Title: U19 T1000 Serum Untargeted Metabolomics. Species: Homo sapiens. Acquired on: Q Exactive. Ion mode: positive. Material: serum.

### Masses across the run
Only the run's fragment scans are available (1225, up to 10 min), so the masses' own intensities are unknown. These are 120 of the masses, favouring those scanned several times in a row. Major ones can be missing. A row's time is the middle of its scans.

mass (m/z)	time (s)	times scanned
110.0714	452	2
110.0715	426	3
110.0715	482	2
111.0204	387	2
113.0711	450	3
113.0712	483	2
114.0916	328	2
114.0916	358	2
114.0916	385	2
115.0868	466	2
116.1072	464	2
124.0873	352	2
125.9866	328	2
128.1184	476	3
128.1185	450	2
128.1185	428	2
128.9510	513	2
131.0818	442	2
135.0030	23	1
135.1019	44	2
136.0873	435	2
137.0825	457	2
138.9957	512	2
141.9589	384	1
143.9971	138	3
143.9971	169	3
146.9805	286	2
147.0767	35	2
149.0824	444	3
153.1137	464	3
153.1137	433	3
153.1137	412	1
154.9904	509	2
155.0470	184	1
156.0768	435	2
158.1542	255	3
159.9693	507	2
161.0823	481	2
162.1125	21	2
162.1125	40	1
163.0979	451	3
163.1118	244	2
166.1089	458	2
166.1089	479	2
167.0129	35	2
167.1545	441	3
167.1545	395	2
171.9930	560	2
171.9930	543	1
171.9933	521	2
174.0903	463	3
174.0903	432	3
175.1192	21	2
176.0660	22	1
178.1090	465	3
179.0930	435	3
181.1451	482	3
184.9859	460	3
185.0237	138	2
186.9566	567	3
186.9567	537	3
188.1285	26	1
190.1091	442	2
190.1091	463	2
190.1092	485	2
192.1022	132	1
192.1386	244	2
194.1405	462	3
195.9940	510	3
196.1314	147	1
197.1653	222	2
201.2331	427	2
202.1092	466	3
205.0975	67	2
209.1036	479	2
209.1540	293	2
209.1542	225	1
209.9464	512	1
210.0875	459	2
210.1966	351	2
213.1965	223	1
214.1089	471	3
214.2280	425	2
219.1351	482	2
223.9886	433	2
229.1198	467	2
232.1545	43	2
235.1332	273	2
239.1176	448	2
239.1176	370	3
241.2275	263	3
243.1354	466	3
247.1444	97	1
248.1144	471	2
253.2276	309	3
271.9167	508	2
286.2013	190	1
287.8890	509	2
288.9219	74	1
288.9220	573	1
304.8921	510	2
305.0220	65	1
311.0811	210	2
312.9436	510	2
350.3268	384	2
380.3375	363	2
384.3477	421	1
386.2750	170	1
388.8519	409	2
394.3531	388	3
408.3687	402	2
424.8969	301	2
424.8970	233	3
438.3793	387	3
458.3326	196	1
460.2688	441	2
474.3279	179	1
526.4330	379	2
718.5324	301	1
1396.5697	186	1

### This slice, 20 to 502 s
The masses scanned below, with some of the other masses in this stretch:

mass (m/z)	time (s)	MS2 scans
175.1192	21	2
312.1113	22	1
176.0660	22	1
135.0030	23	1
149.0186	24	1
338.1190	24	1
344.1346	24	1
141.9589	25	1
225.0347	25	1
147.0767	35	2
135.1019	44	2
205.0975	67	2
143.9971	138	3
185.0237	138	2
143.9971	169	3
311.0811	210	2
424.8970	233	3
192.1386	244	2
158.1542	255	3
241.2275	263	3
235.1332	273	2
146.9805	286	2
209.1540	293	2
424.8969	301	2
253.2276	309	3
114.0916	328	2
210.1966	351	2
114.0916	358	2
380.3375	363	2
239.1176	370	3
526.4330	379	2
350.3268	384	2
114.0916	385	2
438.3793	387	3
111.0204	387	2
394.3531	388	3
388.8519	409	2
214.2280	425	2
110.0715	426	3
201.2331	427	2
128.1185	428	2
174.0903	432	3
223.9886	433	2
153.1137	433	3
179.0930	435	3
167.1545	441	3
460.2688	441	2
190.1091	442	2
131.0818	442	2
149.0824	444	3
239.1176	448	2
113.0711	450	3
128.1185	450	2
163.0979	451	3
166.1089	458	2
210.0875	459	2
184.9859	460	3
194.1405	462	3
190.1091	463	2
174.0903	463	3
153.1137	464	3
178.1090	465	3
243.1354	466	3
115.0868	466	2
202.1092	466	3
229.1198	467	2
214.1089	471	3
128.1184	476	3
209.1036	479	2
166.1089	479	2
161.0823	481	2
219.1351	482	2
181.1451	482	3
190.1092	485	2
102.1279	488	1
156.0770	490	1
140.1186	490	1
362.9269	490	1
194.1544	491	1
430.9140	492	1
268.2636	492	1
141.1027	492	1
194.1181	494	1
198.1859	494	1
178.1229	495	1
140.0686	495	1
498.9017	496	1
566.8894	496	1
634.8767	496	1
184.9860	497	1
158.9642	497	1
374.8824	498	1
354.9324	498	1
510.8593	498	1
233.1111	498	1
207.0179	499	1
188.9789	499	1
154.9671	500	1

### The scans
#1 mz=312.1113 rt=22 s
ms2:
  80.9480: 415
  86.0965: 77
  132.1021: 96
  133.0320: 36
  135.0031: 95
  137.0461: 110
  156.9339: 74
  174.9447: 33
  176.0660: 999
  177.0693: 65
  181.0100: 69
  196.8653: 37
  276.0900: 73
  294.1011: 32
Fragments with one fitting formula: 137.0461 C5H5N4O+, 132.1021 C6H14NO2+, 86.0965 C5H12N+. No formula scored well. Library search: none.

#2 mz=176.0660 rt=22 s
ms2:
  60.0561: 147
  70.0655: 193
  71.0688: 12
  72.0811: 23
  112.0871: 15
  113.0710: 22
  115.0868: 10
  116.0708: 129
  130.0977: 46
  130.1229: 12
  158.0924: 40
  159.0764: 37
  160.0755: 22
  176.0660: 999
Fragments with one fitting formula: 113.0710 C5H9N2O+. No formula scored well. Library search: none.

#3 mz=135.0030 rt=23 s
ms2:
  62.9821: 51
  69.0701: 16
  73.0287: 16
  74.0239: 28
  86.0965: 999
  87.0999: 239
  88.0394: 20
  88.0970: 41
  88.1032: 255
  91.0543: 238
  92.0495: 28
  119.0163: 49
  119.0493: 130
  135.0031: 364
No formula scored well. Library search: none.

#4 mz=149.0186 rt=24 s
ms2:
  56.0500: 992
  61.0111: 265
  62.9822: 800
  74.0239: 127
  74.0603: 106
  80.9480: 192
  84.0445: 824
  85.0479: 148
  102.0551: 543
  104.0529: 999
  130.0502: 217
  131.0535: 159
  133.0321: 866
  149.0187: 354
Fragments with one fitting formula: 74.0239 C2H4NO2+. No formula scored well. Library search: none.

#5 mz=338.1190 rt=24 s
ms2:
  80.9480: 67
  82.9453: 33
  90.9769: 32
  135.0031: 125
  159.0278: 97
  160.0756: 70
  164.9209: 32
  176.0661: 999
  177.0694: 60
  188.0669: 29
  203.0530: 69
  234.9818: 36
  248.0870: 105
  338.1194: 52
Precursor loses C6H10O5 to 176.0661. Fragments with one fitting formula: 160.0756 C10H10NO+. No formula scored well. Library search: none.

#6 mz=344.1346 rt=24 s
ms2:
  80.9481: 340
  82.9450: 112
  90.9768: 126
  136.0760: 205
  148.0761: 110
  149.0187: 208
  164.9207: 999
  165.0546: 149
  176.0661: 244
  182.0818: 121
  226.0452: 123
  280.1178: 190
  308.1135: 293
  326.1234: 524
Ion formula C15H22NO8+; adduct and structure open. Some main peaks are unassigned, so the spectrum may be mixed.

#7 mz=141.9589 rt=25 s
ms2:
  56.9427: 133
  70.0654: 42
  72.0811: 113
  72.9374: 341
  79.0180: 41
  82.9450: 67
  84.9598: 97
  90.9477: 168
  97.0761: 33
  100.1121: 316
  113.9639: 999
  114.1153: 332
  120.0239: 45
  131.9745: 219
Reads as inorganic or metal-containing ion. Estimated probability 0.80.

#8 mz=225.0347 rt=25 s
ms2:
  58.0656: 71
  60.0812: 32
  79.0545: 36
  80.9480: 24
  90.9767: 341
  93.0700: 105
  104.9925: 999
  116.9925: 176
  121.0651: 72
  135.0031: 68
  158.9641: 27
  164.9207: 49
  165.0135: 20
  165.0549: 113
Fragments with one fitting formula: 121.0651 C8H9O+, 93.0700 C7H9+. Formula candidates: C7H14O4PS+, score 0.23. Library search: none.

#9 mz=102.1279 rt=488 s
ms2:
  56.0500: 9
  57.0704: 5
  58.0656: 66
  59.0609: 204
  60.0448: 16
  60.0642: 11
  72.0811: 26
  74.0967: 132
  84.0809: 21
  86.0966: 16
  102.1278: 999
Ion formula C6H16N+; adduct and structure open.

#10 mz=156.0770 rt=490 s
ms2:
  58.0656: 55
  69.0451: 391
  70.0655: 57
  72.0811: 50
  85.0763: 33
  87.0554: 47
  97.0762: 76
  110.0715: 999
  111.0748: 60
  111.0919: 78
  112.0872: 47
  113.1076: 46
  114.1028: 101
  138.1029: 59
Tentatively histidine, NC(Cc1c[nH]cn1)C(=O)O (C6H9N3O2, [M+H]+). Estimated probability 0.63.
Structure candidates for C6H9N3O2 [M+H]+, most likely first:
histidine, NC(Cc1c[nH]cn1)C(=O)O 0.63
something else 0.37
Assigned peaks:
112.0872: C5H10N3+ (loss of CO2)
110.0715: C5H8N3+ (loss of CH2O2)
97.0762: C5H9N2+ (loss of CHNO2)
87.0554: C3H7N2O+ (loss of C3H3NO)
72.0811: C4H10N+ (loss of C2N2O2)
70.0655: C4H8N+ (loss of C2H2N2O2)
69.0451: C3H5N2+ (loss of C3H5NO2)
58.0656: C3H8N+ (loss of C3H2N2O2)

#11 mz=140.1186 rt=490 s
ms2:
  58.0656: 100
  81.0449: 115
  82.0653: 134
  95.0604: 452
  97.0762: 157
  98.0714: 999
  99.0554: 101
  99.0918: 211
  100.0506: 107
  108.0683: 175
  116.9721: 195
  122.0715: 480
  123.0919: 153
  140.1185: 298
Ion C7H14N3+, likely [M+H]+ of C7H13N3; structure open. Estimated probability 0.87.
Assigned peaks:
140.1185: precursor
123.0919: C7H11N2+ (loss of NH3)
108.0683: C6H8N2+•
99.0918: C5H11N2+ (loss of C2H3N)
98.0714: C4H8N3+ (loss of C3H6)
97.0762: C5H9N2+ (loss of C2H5N)
95.0604: C5H7N2+ (loss of C2H7N)
82.0653: C5H8N+ (loss of C2H6N2)
81.0449: C4H5N2+ (loss of C3H9N)
58.0656: C3H8N+ (loss of C4H6N2)

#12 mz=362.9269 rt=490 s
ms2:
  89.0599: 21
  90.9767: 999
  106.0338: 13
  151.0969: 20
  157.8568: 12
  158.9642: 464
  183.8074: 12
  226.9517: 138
Reads as salt cluster ion. Estimated probability 0.94.

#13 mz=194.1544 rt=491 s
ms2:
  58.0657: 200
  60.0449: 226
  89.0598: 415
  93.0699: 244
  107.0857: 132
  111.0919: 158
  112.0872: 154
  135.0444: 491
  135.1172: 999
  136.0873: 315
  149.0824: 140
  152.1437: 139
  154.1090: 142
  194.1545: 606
Ion formula C12H20NO+; adduct and structure open. This scan alone may not settle the call.

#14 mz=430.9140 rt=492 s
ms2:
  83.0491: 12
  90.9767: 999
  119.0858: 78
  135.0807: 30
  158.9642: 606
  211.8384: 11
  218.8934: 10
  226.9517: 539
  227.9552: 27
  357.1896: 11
Reads as salt cluster ion. Estimated probability 0.84.

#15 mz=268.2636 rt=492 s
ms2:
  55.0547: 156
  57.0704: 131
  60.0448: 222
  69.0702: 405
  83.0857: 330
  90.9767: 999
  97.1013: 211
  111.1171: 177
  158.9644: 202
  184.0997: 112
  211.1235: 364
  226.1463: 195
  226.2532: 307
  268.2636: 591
Ion formula probably C17H34NO+. Estimated probability 0.80.
Structure candidates for C17H33NO [M+H]+, most likely first:
N-[(E)-pentadec-2-enyl]acetamide, CCCCCCCCCCCCC=CCNC(C)=O 0.20
something else 0.80
Assigned peaks:
268.2636: precursor
226.2532: C15H32N+ (loss of C2H2O)
111.1171: C8H15+ (loss of C9H19NO)
97.1013: C7H13+ (loss of C10H21NO)
83.0857: C6H11+ (loss of C11H23NO)
69.0702: C5H9+ (loss of C12H25NO)
60.0448: C2H6NO+
57.0704: C4H9+
55.0547: C4H7+

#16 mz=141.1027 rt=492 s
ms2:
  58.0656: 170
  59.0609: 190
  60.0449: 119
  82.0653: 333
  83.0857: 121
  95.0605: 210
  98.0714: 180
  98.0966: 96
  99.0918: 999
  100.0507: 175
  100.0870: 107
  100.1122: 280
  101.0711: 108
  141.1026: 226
Ion C7H13N2O+, likely [M+H]+ of C7H12N2O; structure open. Estimated probability 0.85.
Assigned peaks:
141.1026: precursor
101.0711: C4H9N2O+ (loss of C3H4)
99.0918: C5H11N2+ (loss of C2H2O)
98.0966: C6H12N+ (loss of HNCO)
95.0605: C5H7N2+ (loss of C2H6O)
83.0857: C6H11+ (loss of CH2N2O)
82.0653: C5H8N+ (loss of C2H5NO)
60.0449: C2H6NO+ (loss of C5H7N)
59.0609: C2H7N2+ (loss of C5H6O)
58.0656: C3H8N+ (loss of C4H5NO)

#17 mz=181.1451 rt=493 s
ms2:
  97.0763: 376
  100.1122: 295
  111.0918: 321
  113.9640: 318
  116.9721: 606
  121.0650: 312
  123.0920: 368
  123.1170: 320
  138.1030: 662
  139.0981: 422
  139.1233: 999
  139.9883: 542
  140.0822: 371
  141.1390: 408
Ion formula probably C9H17N4+. Estimated probability 0.78.
Assigned peaks:
141.1390: C8H17N2+ (loss of CN2)
139.1233: C8H15N2+ (loss of CH2N2)
139.0981: C6H11N4+ (loss of C3H6)
138.1030: C7H12N3+ (loss of C2H5N)
123.0920: C7H11N2+ (loss of C2H6N2)
111.0918: C6H11N2+ (loss of C3H6N2)
100.1122: C6H14N+ (loss of C3H3N3)
97.0763: C5H9N2+ (loss of C4H8N2)

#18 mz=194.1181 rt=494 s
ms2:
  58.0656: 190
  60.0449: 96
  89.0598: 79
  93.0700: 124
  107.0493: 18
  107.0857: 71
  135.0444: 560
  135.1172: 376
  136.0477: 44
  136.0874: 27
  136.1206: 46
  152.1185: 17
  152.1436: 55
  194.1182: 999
Ion formula probably C11H16NO2+. Estimated probability 0.80.
Assigned peaks:
194.1182: precursor
135.1172: C10H15+ (loss of CHNO2)
135.0444: C8H7O2+ (loss of C3H9N)
107.0857: C8H11+ (loss of C3H5NO2)
93.0700: C7H9+ (loss of C4H7NO2)
60.0449: C2H6NO+ (loss of C9H10O)
58.0656: C3H8N+ (loss of C8H8O2)

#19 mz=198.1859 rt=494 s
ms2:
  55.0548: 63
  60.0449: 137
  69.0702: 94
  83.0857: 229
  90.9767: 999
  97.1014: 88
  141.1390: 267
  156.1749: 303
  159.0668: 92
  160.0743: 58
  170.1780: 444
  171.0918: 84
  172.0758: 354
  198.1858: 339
Precursor loses C2H2O to 156.1749. Fragments with one fitting formula: 156.1749 C10H22N+, 141.1390 C8H17N2+, 97.1014 C7H13+, 83.0857 C6H11+, 69.0702 C5H9+, 60.0449 C2H6NO+, 55.0548 C4H7+. No formula scored well. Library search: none.

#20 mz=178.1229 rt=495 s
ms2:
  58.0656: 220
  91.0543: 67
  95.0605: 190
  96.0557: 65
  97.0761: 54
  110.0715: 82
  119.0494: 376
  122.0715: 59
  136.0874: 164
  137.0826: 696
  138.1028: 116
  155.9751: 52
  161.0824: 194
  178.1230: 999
Ion formula C11H16NO+; adduct and structure open.

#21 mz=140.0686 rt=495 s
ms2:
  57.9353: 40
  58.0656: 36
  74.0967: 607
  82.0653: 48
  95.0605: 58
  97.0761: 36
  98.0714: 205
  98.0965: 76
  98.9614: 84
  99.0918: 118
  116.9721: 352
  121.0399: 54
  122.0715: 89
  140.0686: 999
Fragments with one fitting formula: 98.0714 C4H8N3+, 95.0605 C5H7N2+, 58.0656 C3H8N+. No formula scored well. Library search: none.

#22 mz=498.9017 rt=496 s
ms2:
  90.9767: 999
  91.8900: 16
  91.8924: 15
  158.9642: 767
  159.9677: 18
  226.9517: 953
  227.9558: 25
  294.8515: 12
Reads as salt cluster ion. Estimated probability 0.96.

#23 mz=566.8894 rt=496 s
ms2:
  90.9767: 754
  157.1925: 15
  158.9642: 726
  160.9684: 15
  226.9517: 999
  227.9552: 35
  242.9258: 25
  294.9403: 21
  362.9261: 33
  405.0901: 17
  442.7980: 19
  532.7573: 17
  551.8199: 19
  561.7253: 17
Reads as salt cluster ion. Estimated probability 0.80.

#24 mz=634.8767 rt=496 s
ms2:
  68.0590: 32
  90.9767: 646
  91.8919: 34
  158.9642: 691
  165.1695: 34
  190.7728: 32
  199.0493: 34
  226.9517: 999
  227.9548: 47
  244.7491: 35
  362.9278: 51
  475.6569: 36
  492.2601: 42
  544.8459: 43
Reads as salt cluster ion. Estimated probability 0.80.

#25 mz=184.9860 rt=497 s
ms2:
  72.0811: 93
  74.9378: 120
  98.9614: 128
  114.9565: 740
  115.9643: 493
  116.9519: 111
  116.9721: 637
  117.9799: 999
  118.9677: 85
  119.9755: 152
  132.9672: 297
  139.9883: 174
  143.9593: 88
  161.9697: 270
Reads as inorganic or metal-containing ion. This scan alone may not settle the call. Estimated probability 0.78.

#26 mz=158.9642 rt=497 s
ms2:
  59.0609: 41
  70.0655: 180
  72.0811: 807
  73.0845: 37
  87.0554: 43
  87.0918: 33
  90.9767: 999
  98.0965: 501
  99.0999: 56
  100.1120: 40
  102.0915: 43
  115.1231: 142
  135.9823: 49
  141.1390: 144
Reads as salt cluster ion. This scan alone may not settle the call. Estimated probability 0.78.

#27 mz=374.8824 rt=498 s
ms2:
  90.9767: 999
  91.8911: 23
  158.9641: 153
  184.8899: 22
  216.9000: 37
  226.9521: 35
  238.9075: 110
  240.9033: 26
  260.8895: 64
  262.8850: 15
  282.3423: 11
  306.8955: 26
Reads as inorganic or metal-containing ion. Estimated probability 0.80.

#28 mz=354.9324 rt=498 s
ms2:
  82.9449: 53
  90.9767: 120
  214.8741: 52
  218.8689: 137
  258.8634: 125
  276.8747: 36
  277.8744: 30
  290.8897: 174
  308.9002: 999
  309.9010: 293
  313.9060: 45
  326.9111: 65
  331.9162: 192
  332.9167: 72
Reads as inorganic or metal-containing ion. Estimated probability 0.80.

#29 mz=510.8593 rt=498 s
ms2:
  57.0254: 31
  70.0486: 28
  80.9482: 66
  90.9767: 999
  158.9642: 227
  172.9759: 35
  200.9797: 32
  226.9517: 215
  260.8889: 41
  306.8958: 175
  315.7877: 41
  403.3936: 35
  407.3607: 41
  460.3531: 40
Reads as inorganic or metal-containing ion. Estimated probability 0.80.

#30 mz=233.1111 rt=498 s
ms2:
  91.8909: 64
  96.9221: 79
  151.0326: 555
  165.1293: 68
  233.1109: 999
Ion C13H17N2S+, likely [M+H]+ of C13H16N2S; structure open. Estimated probability 0.75.
Assigned peaks:
233.1109: precursor
151.0326: C7H7N2S+ (loss of C6H10)

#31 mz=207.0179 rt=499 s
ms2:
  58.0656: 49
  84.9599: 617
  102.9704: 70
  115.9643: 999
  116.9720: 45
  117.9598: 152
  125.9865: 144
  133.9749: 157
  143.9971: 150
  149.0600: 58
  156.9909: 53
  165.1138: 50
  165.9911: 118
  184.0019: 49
Reads as inorganic or metal-containing ion. Estimated probability 0.80.

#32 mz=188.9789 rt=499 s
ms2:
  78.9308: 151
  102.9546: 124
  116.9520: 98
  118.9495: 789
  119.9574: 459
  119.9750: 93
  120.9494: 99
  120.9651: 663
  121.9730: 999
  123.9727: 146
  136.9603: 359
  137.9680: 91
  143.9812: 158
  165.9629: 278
Reads as inorganic or metal-containing ion. Estimated probability 0.80.

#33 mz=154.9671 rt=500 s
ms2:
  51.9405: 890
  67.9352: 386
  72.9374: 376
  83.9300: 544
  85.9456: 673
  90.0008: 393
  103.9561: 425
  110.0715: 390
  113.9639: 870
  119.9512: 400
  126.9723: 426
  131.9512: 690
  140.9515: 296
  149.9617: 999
Reads as inorganic or metal-containing ion. Estimated probability 0.80.

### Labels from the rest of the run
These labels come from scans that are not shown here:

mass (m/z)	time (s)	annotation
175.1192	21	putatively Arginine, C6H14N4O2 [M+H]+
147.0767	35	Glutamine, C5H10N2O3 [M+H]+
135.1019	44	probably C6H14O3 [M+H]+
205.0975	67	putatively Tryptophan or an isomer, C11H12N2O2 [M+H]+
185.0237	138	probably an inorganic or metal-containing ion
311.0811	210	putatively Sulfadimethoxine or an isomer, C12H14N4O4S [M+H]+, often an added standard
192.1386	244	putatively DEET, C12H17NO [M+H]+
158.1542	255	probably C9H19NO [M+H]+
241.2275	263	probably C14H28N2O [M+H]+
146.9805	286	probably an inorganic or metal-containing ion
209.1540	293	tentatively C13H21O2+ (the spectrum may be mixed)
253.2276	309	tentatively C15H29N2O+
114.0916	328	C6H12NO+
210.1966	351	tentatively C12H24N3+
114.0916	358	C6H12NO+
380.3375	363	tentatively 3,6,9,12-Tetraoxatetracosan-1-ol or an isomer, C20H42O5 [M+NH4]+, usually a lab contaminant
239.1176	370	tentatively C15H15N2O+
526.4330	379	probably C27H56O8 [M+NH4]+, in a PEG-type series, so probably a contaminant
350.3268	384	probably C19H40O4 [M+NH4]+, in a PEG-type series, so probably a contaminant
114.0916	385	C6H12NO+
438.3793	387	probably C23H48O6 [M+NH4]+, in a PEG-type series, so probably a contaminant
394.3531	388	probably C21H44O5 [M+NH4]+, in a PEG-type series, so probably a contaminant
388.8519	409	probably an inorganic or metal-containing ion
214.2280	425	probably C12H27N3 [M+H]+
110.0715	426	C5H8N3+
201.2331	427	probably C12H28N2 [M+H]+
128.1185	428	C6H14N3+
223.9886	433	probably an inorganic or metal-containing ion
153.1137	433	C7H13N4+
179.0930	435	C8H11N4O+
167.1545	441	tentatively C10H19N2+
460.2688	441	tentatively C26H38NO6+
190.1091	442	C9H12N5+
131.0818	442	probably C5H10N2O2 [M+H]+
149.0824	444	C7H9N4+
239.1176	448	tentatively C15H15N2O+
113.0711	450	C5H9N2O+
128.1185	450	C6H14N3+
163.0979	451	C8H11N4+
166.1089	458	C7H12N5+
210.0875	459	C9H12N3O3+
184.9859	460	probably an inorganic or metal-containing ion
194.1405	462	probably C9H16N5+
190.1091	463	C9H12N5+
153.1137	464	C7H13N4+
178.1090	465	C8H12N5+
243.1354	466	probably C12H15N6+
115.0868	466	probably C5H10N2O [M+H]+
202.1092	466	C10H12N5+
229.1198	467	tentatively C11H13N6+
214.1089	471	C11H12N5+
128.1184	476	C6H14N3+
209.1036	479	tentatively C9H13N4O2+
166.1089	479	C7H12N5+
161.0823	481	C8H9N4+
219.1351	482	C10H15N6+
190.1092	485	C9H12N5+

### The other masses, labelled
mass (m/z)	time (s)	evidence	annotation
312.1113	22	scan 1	unassigned
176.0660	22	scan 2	unassigned
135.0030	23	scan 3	unassigned
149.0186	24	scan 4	unassigned
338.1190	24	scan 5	unassigned
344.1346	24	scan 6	probably C15H22NO8+ (the spectrum may be mixed)
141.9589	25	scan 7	probably an inorganic or metal-containing ion
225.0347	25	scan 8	unassigned
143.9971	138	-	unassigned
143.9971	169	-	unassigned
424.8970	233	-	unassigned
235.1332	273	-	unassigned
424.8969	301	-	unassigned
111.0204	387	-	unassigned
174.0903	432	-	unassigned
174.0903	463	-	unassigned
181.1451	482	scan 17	tentatively C9H17N4+
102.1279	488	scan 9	probably C6H16N+
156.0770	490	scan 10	tentatively histidine, C6H9N3O2 [M+H]+
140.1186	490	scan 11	probably C7H13N3 [M+H]+
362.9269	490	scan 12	probably a salt cluster ion
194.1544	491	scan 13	probably C12H20NO+
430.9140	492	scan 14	probably a salt cluster ion
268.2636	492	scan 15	tentatively C17H34NO+
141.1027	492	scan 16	probably C7H12N2O [M+H]+
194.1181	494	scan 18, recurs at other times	tentatively C11H16NO2+ (perhaps background, or a peak's tail)
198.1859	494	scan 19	unassigned
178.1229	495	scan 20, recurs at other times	probably C11H16NO+ (perhaps background, or a peak's tail)
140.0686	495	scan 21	unassigned
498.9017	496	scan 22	probably a salt cluster ion
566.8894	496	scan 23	probably a salt cluster ion
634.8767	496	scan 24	probably a salt cluster ion
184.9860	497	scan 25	probably an inorganic or metal-containing ion
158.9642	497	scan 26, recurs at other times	probably a salt cluster ion (perhaps background, or a peak's tail)
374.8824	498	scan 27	probably an inorganic or metal-containing ion
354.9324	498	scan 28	probably an inorganic or metal-containing ion
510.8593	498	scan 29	probably an inorganic or metal-containing ion
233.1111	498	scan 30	probably C13H16N2S [M+H]+
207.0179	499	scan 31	probably an inorganic or metal-containing ion
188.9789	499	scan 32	probably an inorganic or metal-containing ion
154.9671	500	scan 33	probably an inorganic or metal-containing ion